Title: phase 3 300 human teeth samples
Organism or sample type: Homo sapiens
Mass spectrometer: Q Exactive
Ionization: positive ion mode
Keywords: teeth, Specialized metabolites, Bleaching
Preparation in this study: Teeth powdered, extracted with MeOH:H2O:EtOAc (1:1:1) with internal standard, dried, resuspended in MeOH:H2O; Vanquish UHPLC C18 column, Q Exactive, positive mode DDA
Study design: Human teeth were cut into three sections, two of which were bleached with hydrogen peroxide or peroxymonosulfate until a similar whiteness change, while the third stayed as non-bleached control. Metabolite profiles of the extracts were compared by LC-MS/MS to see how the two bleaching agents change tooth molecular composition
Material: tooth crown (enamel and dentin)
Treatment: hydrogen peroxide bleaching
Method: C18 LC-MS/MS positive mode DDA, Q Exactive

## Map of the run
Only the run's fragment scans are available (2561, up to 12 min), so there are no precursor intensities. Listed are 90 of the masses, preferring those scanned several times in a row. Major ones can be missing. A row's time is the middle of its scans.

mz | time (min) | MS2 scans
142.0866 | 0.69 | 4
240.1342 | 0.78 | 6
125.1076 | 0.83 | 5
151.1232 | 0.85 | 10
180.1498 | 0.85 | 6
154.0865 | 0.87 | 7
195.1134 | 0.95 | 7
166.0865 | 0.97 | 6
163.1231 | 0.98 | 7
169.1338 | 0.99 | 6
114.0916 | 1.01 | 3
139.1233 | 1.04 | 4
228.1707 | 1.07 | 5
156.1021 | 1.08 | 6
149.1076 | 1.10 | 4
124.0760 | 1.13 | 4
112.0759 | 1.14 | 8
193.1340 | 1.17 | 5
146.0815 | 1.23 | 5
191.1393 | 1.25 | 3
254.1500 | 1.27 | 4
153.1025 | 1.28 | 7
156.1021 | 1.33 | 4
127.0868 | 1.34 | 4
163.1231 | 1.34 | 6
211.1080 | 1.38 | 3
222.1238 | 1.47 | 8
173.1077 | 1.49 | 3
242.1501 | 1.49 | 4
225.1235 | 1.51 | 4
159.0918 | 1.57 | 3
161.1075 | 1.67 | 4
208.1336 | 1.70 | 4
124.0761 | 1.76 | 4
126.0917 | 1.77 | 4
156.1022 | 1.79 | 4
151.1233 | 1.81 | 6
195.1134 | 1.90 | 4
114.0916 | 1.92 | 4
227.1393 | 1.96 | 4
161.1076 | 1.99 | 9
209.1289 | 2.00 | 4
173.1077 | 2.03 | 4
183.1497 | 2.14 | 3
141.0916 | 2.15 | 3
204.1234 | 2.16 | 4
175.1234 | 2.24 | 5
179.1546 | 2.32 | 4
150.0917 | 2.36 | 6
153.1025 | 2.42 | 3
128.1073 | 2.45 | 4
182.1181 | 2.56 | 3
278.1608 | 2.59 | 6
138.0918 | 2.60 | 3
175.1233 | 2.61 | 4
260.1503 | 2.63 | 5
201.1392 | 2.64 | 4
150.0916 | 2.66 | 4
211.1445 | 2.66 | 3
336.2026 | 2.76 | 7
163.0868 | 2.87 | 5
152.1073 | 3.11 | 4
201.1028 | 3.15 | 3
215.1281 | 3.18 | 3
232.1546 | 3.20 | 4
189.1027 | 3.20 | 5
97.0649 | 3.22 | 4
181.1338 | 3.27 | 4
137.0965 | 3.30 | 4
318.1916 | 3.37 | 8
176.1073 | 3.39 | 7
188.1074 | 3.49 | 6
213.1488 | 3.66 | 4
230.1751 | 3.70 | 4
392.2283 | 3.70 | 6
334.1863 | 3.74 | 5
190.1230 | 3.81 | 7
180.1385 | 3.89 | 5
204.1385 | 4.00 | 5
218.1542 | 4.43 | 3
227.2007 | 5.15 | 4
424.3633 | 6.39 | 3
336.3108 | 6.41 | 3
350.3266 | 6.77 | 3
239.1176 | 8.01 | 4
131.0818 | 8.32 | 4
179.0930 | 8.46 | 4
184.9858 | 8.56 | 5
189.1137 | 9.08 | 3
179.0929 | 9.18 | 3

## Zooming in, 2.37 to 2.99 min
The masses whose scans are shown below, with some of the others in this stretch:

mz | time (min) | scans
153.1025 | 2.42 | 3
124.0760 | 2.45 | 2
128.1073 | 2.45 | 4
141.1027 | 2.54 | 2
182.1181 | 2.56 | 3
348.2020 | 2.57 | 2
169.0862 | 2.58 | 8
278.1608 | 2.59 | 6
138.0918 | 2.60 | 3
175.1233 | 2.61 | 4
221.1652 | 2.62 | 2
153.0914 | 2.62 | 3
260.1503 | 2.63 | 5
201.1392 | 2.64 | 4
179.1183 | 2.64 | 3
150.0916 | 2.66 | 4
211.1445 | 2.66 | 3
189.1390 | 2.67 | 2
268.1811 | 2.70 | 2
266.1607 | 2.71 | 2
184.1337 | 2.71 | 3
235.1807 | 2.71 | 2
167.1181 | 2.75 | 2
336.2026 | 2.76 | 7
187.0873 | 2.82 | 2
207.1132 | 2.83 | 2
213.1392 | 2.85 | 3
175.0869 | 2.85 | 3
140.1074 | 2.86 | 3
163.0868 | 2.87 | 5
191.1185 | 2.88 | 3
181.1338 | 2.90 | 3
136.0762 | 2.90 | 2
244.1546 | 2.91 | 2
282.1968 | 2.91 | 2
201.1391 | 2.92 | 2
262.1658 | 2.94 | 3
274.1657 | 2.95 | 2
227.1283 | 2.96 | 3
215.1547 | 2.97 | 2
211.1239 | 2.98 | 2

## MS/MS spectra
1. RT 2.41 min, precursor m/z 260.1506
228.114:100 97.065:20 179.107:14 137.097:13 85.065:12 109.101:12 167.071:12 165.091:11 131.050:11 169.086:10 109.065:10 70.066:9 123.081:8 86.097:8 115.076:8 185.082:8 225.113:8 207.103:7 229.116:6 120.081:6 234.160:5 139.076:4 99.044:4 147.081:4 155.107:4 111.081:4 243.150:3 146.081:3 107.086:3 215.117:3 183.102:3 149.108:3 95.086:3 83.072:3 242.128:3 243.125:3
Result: Best ion formula, uncertain: C12H22NO5+. Confidence 0.75.
Fragment ions:
- 85.065 = C5H9O+
- 97.065 = C6H9O+
- 99.044 = C5H7O2+
- 109.065 = C7H9O+
- 109.101 = C8H13+
- 115.076 = C6H11O2+
- 123.081 = C8H11O+
- 131.050 = C9H7O+
- 137.097 = C9H13O+
- 139.076 = C8H11O2+
- 147.081 = C10H11O+
- 165.091 = C10H13O2+
- 167.071 = C9H11O3+
- 169.086 = C9H13O3+
- 179.107 = C11H15O2+
- 185.082 = C9H13O4+
- 207.103 = C12H15O3+
- 225.113 = C12H17O4+

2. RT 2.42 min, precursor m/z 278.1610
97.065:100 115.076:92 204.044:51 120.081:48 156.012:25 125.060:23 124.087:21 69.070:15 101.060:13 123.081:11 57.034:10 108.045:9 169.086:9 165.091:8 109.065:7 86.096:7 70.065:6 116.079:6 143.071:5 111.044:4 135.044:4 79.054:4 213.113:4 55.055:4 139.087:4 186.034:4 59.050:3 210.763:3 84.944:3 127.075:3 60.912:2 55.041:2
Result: Best ion formula, uncertain: C12H24NO6+. Confidence 0.76.
Fragment ions:
- 57.034 = C3H5O+
- 69.070 = C5H9+
- 79.054 = C6H7+
- 97.065 = C6H9O+
- 101.060 = C5H9O2+
- 109.065 = C7H9O+
- 111.044 = C6H7O2+
- 115.076 = C6H11O2+
- 123.081 = C8H11O+
- 125.060 = C7H9O2+
- 135.044 = C8H7O2+
- 143.071 = C7H11O3+
- 165.091 = C10H13O2+
- 169.086 = C9H13O3+
- 213.113 = C11H17O4+

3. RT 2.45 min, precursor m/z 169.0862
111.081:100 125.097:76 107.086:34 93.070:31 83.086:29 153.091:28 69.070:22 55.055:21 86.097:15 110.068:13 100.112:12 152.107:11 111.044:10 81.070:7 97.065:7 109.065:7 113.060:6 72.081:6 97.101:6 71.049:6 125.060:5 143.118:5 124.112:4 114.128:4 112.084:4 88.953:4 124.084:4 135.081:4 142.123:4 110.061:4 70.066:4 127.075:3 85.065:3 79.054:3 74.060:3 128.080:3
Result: Neutral losses: CO2 to 125.097, C3H2O3 to 83.086. Small ions: 125.097 C8H13O+, 113.060 C6H9O2+, 111.081 C7H11O+, 111.044 C6H7O2+, 109.065 C7H9O+, 107.086 C8H11+, 97.101 C7H13+, 97.065 C6H9O+, 93.070 C7H9+, 83.086 C6H11+, 81.070 C6H9+, 71.049 C4H7O+, 69.070 C5H9+, 55.055 C4H7+.

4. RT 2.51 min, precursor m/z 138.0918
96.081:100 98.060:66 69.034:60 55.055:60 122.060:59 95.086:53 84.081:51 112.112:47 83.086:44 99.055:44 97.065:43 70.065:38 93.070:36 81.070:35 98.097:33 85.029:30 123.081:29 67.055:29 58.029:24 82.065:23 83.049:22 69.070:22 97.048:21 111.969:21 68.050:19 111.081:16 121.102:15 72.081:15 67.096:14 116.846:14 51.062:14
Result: Composition C8H12NO+; not identified further. Confidence 0.96.
Fragment ions:
- 55.055 = C4H7+
- 58.029 = C2H4NO+
- 67.055 = C5H7+
- 68.050 = C4H6N+
- 69.034 = C4H5O+
- 69.070 = C5H9+
- 70.065 = C4H8N+
- 72.081 = C4H10N+
- 81.070 = C6H9+
- 82.065 = C5H8N+
- 83.049 = C5H7O+
- 83.086 = C6H11+
- 84.081 = C5H10N+
- 93.070 = C7H9+
- 95.086 = C7H11+
- 96.081 = C6H10N+
- 97.065 = C6H9O+
- 98.060 = C5H8NO+
- 111.081 = C7H11O+
- 122.060 = C7H8NO+

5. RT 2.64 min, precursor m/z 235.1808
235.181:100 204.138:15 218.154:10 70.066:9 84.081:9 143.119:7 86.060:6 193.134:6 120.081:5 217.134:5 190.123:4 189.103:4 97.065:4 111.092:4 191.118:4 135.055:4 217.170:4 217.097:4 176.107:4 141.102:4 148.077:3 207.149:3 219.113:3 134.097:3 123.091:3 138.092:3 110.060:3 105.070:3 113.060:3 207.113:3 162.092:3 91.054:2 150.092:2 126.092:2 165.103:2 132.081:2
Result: Ion C14H23N2O+, likely [M+H]+ of C14H22N2O; structure open. Confidence 0.82.
Fragment ions:
- 70.066 = C4H8N+
- 84.081 = C5H10N+
- 86.060 = C4H8NO+
- 91.054 = C7H7+
- 97.065 = C6H9O+
- 105.070 = C8H9+
- 110.060 = C6H8NO+
- 111.092 = C6H11N2+
- 120.081 = C8H10N+
- 123.091 = C7H11N2+
- 126.092 = C7H12NO+
- 132.081 = C9H10N+
- 134.097 = C9H12N+
- 135.055 = C7H7N2O+
- 138.092 = C8H12NO+
- 141.102 = C7H13N2O+
- 143.119 = C7H15N2O+
- 148.077 = C9H10NO+
- 150.092 = C9H12NO+
- 162.092 = C10H12NO+
- 165.103 = C9H13N2O+
- 176.107 = C11H14NO+
- 190.123 = C12H16NO+
- 191.118 = C11H15N2O+
- 193.134 = C11H17N2O+
- 204.138 = C13H18NO+
- 207.149 = C12H19N2O+
- 217.170 = C14H21N2+
- 218.154 = C14H20NO+
- 235.181 = precursor

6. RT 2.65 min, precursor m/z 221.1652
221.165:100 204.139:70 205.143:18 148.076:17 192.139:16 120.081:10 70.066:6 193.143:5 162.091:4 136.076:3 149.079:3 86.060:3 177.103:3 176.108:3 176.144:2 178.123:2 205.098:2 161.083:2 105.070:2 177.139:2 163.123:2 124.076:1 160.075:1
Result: Ion C13H21N2O+, likely [M+H]+ of C13H20N2O; structure open. Confidence 0.88.
Fragment ions:
- 70.066 = C4H8N+
- 86.060 = C4H8NO+
- 120.081 = C8H10N+
- 136.076 = C8H10NO+
- 148.076 = C9H10NO+
- 162.091 = C10H12NO+
- 192.139 = C12H18NO+
- 204.139 = C13H18NO+
- 221.165 = precursor

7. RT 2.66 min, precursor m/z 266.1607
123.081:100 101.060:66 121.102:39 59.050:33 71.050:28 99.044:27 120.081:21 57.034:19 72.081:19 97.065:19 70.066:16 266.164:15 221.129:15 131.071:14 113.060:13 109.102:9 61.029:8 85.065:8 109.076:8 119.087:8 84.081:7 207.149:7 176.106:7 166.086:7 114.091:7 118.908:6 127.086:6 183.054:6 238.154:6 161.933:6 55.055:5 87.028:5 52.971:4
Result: Composition C11H24NO6+; not identified further. Confidence 0.99.
Fragment ions:
- 55.055 = C4H7+
- 57.034 = C3H5O+
- 59.050 = C3H7O+
- 61.029 = C2H5O2+
- 71.050 = C4H7O+
- 85.065 = C5H9O+
- 97.065 = C6H9O+
- 99.044 = C5H7O2+
- 101.060 = C5H9O2+
- 109.102 = C8H13+
- 113.060 = C6H9O2+
- 119.087 = C9H11+
- 121.102 = C9H13+
- 123.081 = C8H11O+
- 131.071 = C6H11O3+
- 166.086 = C9H12NO2+

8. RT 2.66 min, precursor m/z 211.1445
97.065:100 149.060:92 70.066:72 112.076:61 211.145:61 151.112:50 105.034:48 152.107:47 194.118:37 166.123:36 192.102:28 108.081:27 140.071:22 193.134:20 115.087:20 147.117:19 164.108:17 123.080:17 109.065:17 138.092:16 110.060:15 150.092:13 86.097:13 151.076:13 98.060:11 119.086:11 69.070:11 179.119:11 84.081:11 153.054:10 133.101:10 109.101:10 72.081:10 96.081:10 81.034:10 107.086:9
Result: Ion C11H19N2O2+, likely [M+H]+ of C11H18N2O2; structure open. Confidence 0.94.
Fragment ions:
- 69.070 = C5H9+
- 70.066 = C4H8N+
- 72.081 = C4H10N+
- 81.034 = C5H5O+
- 84.081 = C5H10N+
- 86.097 = C5H12N+
- 96.081 = C6H10N+
- 97.065 = C6H9O+
- 98.060 = C5H8NO+
- 105.034 = C7H5O+
- 107.086 = C8H11+
- 108.081 = C7H10N+
- 109.065 = C7H9O+
- 109.101 = C8H13+
- 110.060 = C6H8NO+
- 112.076 = C6H10NO+
- 115.087 = C5H11N2O+
- 119.086 = C9H11+
- 123.080 = C8H11O+
- 133.101 = C10H13+
- 138.092 = C8H12NO+
- 140.071 = C7H10NO2+
- 150.092 = C9H12NO+
- 151.076 = C9H11O2+
- 151.112 = C10H15O+
- 152.107 = C9H14NO+
- 164.108 = C10H14NO+
- 166.123 = C10H16NO+
- 179.119 = C10H15N2O+
- 193.134 = C11H17N2O+
- 194.118 = C11H16NO2+
- 211.145 = precursor

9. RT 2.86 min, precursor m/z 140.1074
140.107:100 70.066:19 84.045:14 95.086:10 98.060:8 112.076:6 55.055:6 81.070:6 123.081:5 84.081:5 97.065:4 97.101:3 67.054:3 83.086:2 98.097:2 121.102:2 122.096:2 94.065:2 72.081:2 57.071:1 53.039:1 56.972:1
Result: Composition C8H14NO+; not identified further. Confidence 1.00.
Fragment ions:
- 53.039 = C4H5+
- 55.055 = C4H7+
- 57.071 = C4H9+
- 67.054 = C5H7+
- 70.066 = C4H8N+
- 72.081 = C4H10N+
- 81.070 = C6H9+
- 83.086 = C6H11+
- 84.045 = C4H6NO+
- 84.081 = C5H10N+
- 94.065 = C6H8N+
- 95.086 = C7H11+
- 97.065 = C6H9O+
- 97.101 = C7H13+
- 98.060 = C5H8NO+
- 98.097 = C6H12N+
- 112.076 = C6H10NO+
- 122.096 = C8H12N+
- 123.081 = C8H11O+
- 140.107 = precursor

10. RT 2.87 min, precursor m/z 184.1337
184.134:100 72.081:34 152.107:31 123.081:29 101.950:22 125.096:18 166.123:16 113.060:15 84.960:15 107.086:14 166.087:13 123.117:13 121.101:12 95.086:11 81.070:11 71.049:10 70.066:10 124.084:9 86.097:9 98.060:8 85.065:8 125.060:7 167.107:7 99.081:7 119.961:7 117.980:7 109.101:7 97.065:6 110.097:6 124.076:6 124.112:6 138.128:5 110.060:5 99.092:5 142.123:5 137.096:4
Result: Composition C10H18NO2+; not identified further. Confidence 1.00.
Fragment ions:
- 70.066 = C4H8N+
- 71.049 = C4H7O+
- 72.081 = C4H10N+
- 81.070 = C6H9+
- 85.065 = C5H9O+
- 86.097 = C5H12N+
- 95.086 = C7H11+
- 97.065 = C6H9O+
- 98.060 = C5H8NO+
- 99.081 = C6H11O+
- 107.086 = C8H11+
- 109.101 = C8H13+
- 110.060 = C6H8NO+
- 110.097 = C7H12N+
- 113.060 = C6H9O2+
- 121.101 = C9H13+
- 123.081 = C8H11O+
- 123.117 = C9H15+
- 124.076 = C7H10NO+
- 124.112 = C8H14N+
- 125.060 = C7H9O2+
- 125.096 = C8H13O+
- 137.096 = C9H13O+
- 138.128 = C9H16N+
- 142.123 = C8H16NO+
- 152.107 = C9H14NO+
- 166.123 = C10H16NO+
- 167.107 = C10H15O2+
- 184.134 = precursor

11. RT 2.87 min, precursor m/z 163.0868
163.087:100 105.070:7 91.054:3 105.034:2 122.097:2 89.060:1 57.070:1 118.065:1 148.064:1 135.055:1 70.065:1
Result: Ion C9H11N2O+, likely [M+H]+ of C9H10N2O; structure open. Confidence 0.90.
Fragment ions:
- 70.065 = C4H8N+
- 91.054 = C7H7+
- 105.034 = C7H5O+
- 105.070 = C8H9+
- 118.065 = C8H8N+
- 135.055 = C7H7N2O+
- 163.087 = precursor

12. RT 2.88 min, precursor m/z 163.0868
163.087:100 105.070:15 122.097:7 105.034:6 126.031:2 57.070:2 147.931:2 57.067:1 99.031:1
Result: Composition C9H11N2O+; not identified further. Confidence 0.96.
Fragment ions:
- 105.034 = C7H5O+
- 105.070 = C8H9+
- 163.087 = precursor

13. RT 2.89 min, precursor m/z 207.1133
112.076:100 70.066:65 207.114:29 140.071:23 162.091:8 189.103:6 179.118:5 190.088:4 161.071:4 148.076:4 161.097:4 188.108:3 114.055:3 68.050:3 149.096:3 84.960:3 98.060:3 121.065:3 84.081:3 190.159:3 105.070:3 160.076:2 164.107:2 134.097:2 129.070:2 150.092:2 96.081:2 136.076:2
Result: Ion C11H15N2O2+, likely [M+H]+ of C11H14N2O2; structure open. Confidence 0.97.
Fragment ions:
- 70.066 = C4H8N+
- 112.076 = C6H10NO+
- 140.071 = C7H10NO2+
- 148.076 = C9H10NO+
- 161.071 = C9H9N2O+
- 162.091 = C10H12NO+
- 179.118 = C10H15N2O+
- 189.103 = C11H13N2O+
- 190.088 = C11H12NO2+
- 207.114 = precursor

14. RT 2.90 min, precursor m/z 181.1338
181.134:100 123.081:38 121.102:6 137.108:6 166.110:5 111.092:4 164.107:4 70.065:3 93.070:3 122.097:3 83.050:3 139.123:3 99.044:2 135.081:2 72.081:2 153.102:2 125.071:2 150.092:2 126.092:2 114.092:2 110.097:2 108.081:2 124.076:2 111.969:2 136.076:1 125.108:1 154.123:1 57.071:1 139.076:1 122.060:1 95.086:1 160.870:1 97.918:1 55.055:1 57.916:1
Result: Composition C10H17N2O+; not identified further. Confidence 0.98.
Fragment ions:
- 70.065 = C4H8N+
- 72.081 = C4H10N+
- 83.050 = C5H7O+
- 93.070 = C7H9+
- 108.081 = C7H10N+
- 110.097 = C7H12N+
- 111.092 = C6H11N2+
- 114.092 = C6H12NO+
- 121.102 = C9H13+
- 122.097 = C8H12N+
- 123.081 = C8H11O+
- 124.076 = C7H10NO+
- 125.071 = C6H9N2O+
- 126.092 = C7H12NO+
- 135.081 = C9H11O+
- 137.108 = C8H13N2+
- 139.123 = C8H15N2+
- 150.092 = C9H12NO+
- 153.102 = C8H13N2O+
- 164.107 = C10H14NO+
- 166.110 = C9H14N2O+•
- 181.134 = precursor

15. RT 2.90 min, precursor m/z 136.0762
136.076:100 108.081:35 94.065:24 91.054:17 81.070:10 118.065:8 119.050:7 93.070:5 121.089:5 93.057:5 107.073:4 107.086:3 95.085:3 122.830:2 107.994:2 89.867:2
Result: Composition C8H10NO+; not identified further. Confidence 1.00.
Fragment ions:
- 81.070 = C6H9+
- 91.054 = C7H7+
- 93.070 = C7H9+
- 94.065 = C6H8N+
- 107.073 = C7H9N+•
- 108.081 = C7H10N+
- 118.065 = C8H8N+
- 119.050 = C8H7O+
- 136.076 = precursor

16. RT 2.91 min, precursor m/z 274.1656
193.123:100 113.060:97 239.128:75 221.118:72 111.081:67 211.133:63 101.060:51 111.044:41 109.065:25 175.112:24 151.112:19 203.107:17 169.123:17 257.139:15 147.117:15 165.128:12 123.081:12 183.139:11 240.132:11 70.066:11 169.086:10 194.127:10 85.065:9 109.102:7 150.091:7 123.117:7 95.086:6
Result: Composition C13H24NO5+; not identified further. Confidence 1.00.
Fragment ions:
- 85.065 = C5H9O+
- 95.086 = C7H11+
- 101.060 = C5H9O2+
- 109.065 = C7H9O+
- 109.102 = C8H13+
- 111.044 = C6H7O2+
- 111.081 = C7H11O+
- 113.060 = C6H9O2+
- 123.081 = C8H11O+
- 123.117 = C9H15+
- 147.117 = C11H15+
- 150.091 = C9H12NO+
- 151.112 = C10H15O+
- 165.128 = C11H17O+
- 169.086 = C9H13O3+
- 169.123 = C10H17O2+
- 175.112 = C12H15O+
- 183.139 = C11H19O2+
- 193.123 = C12H17O2+
- 203.107 = C13H15O2+
- 211.133 = C12H19O3+
- 221.118 = C13H17O3+
- 239.128 = C13H19O4+
- 257.139 = C13H21O5+

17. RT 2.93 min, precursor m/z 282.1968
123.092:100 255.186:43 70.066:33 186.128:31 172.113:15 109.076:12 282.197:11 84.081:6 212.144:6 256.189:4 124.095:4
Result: Composition C18H24N3+; not identified further. Confidence 0.96.
Fragment ions:
- 70.066 = C4H8N+
- 84.081 = C5H10N+
- 109.076 = C6H9N2+
- 123.092 = C7H11N2+
- 172.113 = C12H14N+
- 186.128 = C13H16N+
- 212.144 = C15H18N+
- 255.186 = C17H23N2+
- 282.197 = precursor

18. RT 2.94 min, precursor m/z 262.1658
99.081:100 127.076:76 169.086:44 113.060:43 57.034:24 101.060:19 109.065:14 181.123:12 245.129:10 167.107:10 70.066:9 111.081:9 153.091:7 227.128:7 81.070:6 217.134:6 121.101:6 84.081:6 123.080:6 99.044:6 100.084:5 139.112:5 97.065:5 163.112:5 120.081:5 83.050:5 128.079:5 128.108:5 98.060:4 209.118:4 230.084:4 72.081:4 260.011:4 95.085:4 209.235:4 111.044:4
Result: Ion C12H24NO5+, likely [M+NH4]+ of C12H20O5; structure open. Confidence 0.96.
Fragment ions:
- 57.034 = C3H5O+
- 81.070 = C6H9+
- 83.050 = C5H7O+
- 97.065 = C6H9O+
- 99.044 = C5H7O2+
- 99.081 = C6H11O+
- 101.060 = C5H9O2+
- 109.065 = C7H9O+
- 111.081 = C7H11O+
- 113.060 = C6H9O2+
- 121.101 = C9H13+
- 123.080 = C8H11O+
- 127.076 = C7H11O2+
- 139.112 = C9H15O+
- 153.091 = C9H13O2+
- 163.112 = C11H15O+
- 167.107 = C10H15O2+
- 169.086 = C9H13O3+
- 181.123 = C11H17O2+
- 209.118 = C12H17O3+
- 227.128 = C12H19O4+

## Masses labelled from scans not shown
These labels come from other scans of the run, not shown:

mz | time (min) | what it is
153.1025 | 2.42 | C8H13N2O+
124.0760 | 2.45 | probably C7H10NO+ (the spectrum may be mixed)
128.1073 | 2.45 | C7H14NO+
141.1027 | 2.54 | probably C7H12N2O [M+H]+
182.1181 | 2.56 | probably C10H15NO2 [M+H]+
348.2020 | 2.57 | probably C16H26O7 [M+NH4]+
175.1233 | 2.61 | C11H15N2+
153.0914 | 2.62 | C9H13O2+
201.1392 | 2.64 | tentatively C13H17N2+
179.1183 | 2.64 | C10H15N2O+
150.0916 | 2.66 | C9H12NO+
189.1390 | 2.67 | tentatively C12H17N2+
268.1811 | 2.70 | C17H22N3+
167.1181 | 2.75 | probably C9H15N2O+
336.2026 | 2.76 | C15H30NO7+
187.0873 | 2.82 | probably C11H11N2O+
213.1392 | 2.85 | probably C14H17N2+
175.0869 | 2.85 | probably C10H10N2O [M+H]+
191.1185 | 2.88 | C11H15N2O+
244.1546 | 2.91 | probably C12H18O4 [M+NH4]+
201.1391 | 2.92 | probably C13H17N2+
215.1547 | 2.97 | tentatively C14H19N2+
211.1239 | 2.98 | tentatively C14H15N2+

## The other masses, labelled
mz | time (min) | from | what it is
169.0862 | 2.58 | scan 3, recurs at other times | unassigned (perhaps background, or a peak's tail)
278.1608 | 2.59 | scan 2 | tentatively C12H24NO6+
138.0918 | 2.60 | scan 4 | C8H12NO+
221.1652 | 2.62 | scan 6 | probably C13H20N2O [M+H]+
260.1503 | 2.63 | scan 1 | tentatively C12H22NO5+
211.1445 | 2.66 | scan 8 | probably C11H18N2O2 [M+H]+
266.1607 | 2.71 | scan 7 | C11H24NO6+
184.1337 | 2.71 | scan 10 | C10H18NO2+
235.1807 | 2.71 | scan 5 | probably C14H22N2O [M+H]+
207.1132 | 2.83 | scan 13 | probably C11H14N2O2 [M+H]+
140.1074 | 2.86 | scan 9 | C8H14NO+
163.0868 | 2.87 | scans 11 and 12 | probably C9H10N2O [M+H]+
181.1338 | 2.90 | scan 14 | C10H17N2O+
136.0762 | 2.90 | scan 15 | C8H10NO+
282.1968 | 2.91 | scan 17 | C18H24N3+
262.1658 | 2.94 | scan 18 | probably C12H20O5 [M+NH4]+
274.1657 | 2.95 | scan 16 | C13H24NO5+
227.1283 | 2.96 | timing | probably [M+H-H2O]+ of the molecule that gives 262.1658 (C12H20O5)

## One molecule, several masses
- At 2.94 min, 2 masses probably come from one molecule, C12H20O5: 262.1658 [M+NH4]+ and 227.1283 [M+H-H2O]+.